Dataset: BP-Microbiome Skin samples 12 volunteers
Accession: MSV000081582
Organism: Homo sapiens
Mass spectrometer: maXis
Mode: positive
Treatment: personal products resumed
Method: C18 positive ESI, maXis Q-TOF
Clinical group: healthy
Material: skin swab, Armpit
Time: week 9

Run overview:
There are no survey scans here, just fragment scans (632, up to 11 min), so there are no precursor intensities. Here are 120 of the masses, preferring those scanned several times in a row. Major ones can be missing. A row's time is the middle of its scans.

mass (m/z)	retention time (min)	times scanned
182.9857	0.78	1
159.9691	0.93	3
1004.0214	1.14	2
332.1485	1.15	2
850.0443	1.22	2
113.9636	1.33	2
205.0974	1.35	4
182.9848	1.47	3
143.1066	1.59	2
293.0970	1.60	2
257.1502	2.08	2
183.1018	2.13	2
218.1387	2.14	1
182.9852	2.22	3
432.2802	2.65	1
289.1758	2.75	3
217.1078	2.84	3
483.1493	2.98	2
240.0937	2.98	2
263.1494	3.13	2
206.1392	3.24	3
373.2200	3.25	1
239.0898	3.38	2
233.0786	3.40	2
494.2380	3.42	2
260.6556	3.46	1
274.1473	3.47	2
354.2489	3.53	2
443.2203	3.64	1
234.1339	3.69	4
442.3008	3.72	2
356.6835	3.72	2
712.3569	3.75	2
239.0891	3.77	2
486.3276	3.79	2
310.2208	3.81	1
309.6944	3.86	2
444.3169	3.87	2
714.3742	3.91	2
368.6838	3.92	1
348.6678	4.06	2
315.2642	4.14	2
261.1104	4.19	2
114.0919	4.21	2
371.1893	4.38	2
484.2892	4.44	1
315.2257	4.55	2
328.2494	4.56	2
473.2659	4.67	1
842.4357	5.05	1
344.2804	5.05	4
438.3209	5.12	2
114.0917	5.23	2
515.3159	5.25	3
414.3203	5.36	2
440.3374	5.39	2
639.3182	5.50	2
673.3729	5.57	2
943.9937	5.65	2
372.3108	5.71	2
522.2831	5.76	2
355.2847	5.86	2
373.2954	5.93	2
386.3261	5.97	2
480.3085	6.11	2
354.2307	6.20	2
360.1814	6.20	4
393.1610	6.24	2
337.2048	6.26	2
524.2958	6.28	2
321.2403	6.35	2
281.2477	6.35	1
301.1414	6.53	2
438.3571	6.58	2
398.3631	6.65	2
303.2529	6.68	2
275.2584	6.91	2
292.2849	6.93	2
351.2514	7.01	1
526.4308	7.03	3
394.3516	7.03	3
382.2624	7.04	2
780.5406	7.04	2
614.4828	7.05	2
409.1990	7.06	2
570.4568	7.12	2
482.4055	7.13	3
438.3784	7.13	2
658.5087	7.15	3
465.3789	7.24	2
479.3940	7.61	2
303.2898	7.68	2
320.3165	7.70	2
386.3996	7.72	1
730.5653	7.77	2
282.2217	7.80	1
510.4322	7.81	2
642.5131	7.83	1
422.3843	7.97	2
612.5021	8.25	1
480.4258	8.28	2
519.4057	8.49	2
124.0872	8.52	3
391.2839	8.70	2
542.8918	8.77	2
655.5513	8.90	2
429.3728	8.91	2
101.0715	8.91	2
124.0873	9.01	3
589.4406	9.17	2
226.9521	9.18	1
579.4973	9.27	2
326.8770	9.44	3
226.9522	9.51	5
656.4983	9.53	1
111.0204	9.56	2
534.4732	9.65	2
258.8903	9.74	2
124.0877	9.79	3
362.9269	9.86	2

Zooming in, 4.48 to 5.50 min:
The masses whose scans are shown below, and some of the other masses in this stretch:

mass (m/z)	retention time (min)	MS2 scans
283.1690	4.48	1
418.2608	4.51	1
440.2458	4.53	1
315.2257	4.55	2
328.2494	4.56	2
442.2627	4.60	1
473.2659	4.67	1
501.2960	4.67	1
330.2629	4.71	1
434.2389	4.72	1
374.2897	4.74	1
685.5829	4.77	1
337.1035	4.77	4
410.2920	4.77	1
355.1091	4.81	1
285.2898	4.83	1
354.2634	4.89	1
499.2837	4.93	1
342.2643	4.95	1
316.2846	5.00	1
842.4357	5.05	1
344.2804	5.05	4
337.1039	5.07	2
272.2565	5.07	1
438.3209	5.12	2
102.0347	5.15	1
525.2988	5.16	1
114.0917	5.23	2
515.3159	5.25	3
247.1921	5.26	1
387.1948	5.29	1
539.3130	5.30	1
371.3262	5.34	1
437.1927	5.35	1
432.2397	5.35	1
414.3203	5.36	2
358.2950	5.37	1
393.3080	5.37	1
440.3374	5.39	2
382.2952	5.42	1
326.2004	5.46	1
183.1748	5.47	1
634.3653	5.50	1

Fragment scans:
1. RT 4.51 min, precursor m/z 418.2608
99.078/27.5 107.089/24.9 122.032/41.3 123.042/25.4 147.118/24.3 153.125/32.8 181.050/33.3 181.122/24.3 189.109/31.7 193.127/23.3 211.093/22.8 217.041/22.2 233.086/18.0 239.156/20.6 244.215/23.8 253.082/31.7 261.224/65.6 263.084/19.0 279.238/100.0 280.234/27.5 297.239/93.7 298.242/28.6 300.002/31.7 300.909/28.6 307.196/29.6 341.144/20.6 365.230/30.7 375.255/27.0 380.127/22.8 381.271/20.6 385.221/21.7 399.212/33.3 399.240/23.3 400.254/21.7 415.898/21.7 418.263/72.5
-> Best ion formula, uncertain: C21H40NO5S+. This scan alone may not settle the call.

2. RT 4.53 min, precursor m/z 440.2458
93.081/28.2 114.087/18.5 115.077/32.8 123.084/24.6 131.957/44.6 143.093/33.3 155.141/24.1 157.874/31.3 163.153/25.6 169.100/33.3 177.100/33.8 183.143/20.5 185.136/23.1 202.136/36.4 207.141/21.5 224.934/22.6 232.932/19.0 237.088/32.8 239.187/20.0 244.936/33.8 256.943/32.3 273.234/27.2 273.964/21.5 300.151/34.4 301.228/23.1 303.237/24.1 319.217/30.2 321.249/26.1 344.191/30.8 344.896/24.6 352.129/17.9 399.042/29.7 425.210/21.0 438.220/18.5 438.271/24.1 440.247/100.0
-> Best ion formula, uncertain: C21H39NNaO5S+. This ion alone may not settle the call.

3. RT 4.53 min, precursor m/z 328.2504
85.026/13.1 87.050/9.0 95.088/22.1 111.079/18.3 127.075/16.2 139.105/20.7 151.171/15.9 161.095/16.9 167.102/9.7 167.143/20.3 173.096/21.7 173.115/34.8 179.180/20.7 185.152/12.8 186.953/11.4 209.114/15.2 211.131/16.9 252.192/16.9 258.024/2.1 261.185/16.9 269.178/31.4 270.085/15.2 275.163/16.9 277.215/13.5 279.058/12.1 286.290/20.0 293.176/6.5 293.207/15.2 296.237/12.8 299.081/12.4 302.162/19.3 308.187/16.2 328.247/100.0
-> Best ion formula, uncertain: C18H34NO4+. This scan alone may not settle the call. Much of the strong signal is not assigned to this ion.

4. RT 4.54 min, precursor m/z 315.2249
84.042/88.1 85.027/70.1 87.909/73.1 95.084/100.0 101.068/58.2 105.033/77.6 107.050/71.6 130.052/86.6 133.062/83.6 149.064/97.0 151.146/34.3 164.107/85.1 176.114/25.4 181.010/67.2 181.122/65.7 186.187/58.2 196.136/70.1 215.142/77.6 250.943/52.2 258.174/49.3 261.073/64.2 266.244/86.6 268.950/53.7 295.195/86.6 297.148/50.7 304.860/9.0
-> Best ion formula, uncertain: C16H31N2O4+. This scan alone may not settle the call.

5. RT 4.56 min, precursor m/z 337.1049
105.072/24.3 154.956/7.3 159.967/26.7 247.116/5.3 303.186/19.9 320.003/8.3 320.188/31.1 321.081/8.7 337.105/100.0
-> Best ion formula, uncertain: C18H18NaO5+. This ion alone may not settle the call. Much of the strong signal is not assigned to this ion.

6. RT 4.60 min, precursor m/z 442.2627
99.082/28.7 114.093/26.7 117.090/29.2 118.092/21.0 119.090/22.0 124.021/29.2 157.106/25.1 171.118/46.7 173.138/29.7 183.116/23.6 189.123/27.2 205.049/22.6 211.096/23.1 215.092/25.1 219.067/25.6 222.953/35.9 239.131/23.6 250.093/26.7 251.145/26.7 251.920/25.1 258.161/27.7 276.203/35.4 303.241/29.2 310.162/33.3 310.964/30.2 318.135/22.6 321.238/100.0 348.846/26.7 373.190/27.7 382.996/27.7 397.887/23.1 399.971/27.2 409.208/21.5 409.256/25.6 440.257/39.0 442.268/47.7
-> Fragments with one fitting formula: 173.138 C7H17N4O+, 99.082 C6H11O+.

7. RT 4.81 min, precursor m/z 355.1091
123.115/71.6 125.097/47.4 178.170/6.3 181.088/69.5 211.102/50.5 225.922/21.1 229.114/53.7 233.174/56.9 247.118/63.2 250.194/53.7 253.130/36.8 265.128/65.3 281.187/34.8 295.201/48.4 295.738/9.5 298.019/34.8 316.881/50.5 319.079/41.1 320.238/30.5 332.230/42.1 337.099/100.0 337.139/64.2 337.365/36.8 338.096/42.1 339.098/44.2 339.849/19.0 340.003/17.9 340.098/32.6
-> Mass differences fit H2O to 337.099. Fragments with one fitting formula: 125.097 C8H13O+.

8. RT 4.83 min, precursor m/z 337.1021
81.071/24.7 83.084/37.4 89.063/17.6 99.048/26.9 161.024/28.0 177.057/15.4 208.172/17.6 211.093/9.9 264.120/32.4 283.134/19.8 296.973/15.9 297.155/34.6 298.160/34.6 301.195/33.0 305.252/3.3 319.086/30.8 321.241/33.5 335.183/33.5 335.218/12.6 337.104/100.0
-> Best ion formula, uncertain: C18H18NaO5+. This ion alone may not settle the call. Much of the strong signal is not assigned to this ion.

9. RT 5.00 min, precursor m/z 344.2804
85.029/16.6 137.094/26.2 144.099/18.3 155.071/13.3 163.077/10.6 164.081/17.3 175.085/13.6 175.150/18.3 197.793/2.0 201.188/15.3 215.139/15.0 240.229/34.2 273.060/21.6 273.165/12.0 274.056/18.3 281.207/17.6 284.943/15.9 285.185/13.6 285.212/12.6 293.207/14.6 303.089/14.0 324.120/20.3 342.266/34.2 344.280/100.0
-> Best ion formula, uncertain: C19H38NO4+.

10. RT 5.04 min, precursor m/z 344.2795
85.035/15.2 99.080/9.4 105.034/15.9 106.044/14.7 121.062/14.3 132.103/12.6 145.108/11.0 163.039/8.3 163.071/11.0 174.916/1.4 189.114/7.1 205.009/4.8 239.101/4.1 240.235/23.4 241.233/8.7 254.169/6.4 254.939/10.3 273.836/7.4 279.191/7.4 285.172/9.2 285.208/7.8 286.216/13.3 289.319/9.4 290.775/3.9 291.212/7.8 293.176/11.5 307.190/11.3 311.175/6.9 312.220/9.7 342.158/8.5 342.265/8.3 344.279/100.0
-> Best ion formula, uncertain: C19H38NO4+. This scan alone may not settle the call.

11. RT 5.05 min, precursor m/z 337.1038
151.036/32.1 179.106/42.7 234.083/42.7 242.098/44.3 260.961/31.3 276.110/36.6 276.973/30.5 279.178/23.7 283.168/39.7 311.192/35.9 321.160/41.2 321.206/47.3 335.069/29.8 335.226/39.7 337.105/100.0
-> Best ion formula, uncertain: C18H18NaO5+. This ion alone may not settle the call.

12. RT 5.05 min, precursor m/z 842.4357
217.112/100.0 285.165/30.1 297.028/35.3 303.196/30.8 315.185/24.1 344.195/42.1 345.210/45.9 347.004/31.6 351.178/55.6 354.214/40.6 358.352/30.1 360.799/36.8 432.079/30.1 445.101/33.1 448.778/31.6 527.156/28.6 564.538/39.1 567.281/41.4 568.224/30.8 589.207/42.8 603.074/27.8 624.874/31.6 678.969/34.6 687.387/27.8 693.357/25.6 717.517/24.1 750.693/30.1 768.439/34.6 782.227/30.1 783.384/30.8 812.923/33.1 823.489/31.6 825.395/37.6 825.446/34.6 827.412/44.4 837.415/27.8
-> Best ion formula, uncertain: C46H60N5O10+.
Peak assignments:
  m/z 303.196 C19H27O3+
  m/z 358.352 C19H44N5O+
  m/z 527.156 C28H23N4O7+
  m/z 589.207 C33H33O10+
  m/z 768.439 C44H58N5O7+ loss of C2H2O3
  m/z 783.384 C45H55N2O10+ loss of CH5N3

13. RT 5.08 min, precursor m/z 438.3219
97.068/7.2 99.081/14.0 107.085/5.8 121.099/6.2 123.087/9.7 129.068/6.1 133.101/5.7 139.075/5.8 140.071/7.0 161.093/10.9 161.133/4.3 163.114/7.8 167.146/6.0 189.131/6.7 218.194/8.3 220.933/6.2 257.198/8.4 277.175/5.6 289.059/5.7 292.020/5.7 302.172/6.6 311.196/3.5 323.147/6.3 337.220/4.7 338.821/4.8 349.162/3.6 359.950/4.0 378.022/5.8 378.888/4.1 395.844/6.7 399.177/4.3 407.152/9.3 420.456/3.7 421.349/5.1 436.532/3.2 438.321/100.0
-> Best ion formula, uncertain: C25H44NO5+.

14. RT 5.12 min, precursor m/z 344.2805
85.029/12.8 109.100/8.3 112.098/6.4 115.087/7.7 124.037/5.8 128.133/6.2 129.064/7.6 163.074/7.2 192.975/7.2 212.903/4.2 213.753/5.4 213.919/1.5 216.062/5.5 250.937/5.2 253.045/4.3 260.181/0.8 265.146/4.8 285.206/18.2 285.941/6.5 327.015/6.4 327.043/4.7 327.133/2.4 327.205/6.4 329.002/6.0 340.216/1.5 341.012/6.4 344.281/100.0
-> Best ion formula, uncertain: C19H38NO4+.

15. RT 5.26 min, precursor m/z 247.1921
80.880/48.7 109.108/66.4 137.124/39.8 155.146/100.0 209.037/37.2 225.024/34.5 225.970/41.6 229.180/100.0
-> Best ion formula, uncertain: C13H27O4+. Much of the strong signal is not assigned to this ion.

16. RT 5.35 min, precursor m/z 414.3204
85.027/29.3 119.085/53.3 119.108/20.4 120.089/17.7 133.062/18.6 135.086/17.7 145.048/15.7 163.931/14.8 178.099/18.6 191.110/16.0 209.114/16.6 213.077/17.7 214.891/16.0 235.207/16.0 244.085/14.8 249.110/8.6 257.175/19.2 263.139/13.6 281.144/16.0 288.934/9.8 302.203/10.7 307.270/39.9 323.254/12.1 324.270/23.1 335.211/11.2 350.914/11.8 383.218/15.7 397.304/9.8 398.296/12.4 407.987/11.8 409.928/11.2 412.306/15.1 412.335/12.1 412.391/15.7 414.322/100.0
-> Mass differences fit C3H9NO2 to 323.254. Fragments with one fitting formula: 119.108 C6H15O2+.

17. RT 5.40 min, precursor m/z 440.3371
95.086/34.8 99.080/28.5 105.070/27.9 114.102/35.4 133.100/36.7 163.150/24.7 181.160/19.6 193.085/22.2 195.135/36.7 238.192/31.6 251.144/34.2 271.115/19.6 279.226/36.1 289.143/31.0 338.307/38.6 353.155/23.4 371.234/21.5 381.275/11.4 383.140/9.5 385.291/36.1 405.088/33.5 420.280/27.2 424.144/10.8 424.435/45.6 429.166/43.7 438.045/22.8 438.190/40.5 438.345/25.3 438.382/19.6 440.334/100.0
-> Fragments with one fitting formula: 105.070 C8H9+, 95.086 C7H11+.

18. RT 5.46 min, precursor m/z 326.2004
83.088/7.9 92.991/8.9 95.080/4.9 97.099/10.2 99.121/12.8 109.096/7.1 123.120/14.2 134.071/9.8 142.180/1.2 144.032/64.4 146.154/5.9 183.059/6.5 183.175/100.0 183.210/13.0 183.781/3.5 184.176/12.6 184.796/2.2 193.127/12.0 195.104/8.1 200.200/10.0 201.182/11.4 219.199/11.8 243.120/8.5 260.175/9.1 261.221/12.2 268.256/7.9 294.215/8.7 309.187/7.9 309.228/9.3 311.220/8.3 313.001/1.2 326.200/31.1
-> Mass differences fit C8H13NO5 to 123.120. Fragments with one fitting formula: 146.154 C8H20NO+.

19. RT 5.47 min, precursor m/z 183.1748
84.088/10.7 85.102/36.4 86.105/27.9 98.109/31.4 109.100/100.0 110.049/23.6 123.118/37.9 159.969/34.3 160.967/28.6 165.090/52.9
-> Best ion formula, uncertain: C12H23O+. Much of the strong signal is not assigned to this ion.

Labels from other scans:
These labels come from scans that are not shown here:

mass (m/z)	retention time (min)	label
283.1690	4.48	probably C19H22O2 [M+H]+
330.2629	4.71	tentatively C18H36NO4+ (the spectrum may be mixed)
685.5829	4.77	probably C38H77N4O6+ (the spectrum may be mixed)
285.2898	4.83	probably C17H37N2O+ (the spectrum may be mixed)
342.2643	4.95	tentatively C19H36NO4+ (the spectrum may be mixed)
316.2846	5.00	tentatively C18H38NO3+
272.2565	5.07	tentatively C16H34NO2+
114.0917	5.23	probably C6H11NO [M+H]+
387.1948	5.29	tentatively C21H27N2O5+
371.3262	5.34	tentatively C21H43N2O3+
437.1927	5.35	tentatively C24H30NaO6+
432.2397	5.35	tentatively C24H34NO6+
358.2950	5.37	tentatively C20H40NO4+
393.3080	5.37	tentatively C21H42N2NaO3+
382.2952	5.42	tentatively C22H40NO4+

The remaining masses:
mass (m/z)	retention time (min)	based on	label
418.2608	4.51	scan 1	tentatively C21H40NO5S+
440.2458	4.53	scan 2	tentatively C21H39NNaO5S+
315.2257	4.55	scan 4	tentatively C16H31N2O4+
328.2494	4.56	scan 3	tentatively C18H34NO4+ (the spectrum may be mixed)
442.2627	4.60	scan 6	unassigned
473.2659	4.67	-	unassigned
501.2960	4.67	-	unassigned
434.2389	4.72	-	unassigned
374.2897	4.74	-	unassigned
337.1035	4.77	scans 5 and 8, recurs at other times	tentatively C18H18NaO5+ (the spectrum may be mixed) (perhaps background, or a peak's tail)
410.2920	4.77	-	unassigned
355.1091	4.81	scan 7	unassigned
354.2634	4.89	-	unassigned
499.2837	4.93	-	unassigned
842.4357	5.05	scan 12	tentatively C46H60N5O10+
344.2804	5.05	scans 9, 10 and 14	tentatively C19H38NO4+
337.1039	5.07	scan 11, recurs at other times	tentatively C18H18NaO5+ (perhaps background, or a peak's tail)
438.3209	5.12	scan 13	tentatively C25H44NO5+
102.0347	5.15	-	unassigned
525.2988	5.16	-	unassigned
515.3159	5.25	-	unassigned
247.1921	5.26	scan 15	tentatively C13H27O4+ (the spectrum may be mixed)
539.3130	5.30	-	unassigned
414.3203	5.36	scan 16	unassigned
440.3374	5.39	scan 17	unassigned
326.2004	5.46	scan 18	unassigned
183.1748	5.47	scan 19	tentatively C12H23O+ (the spectrum may be mixed)
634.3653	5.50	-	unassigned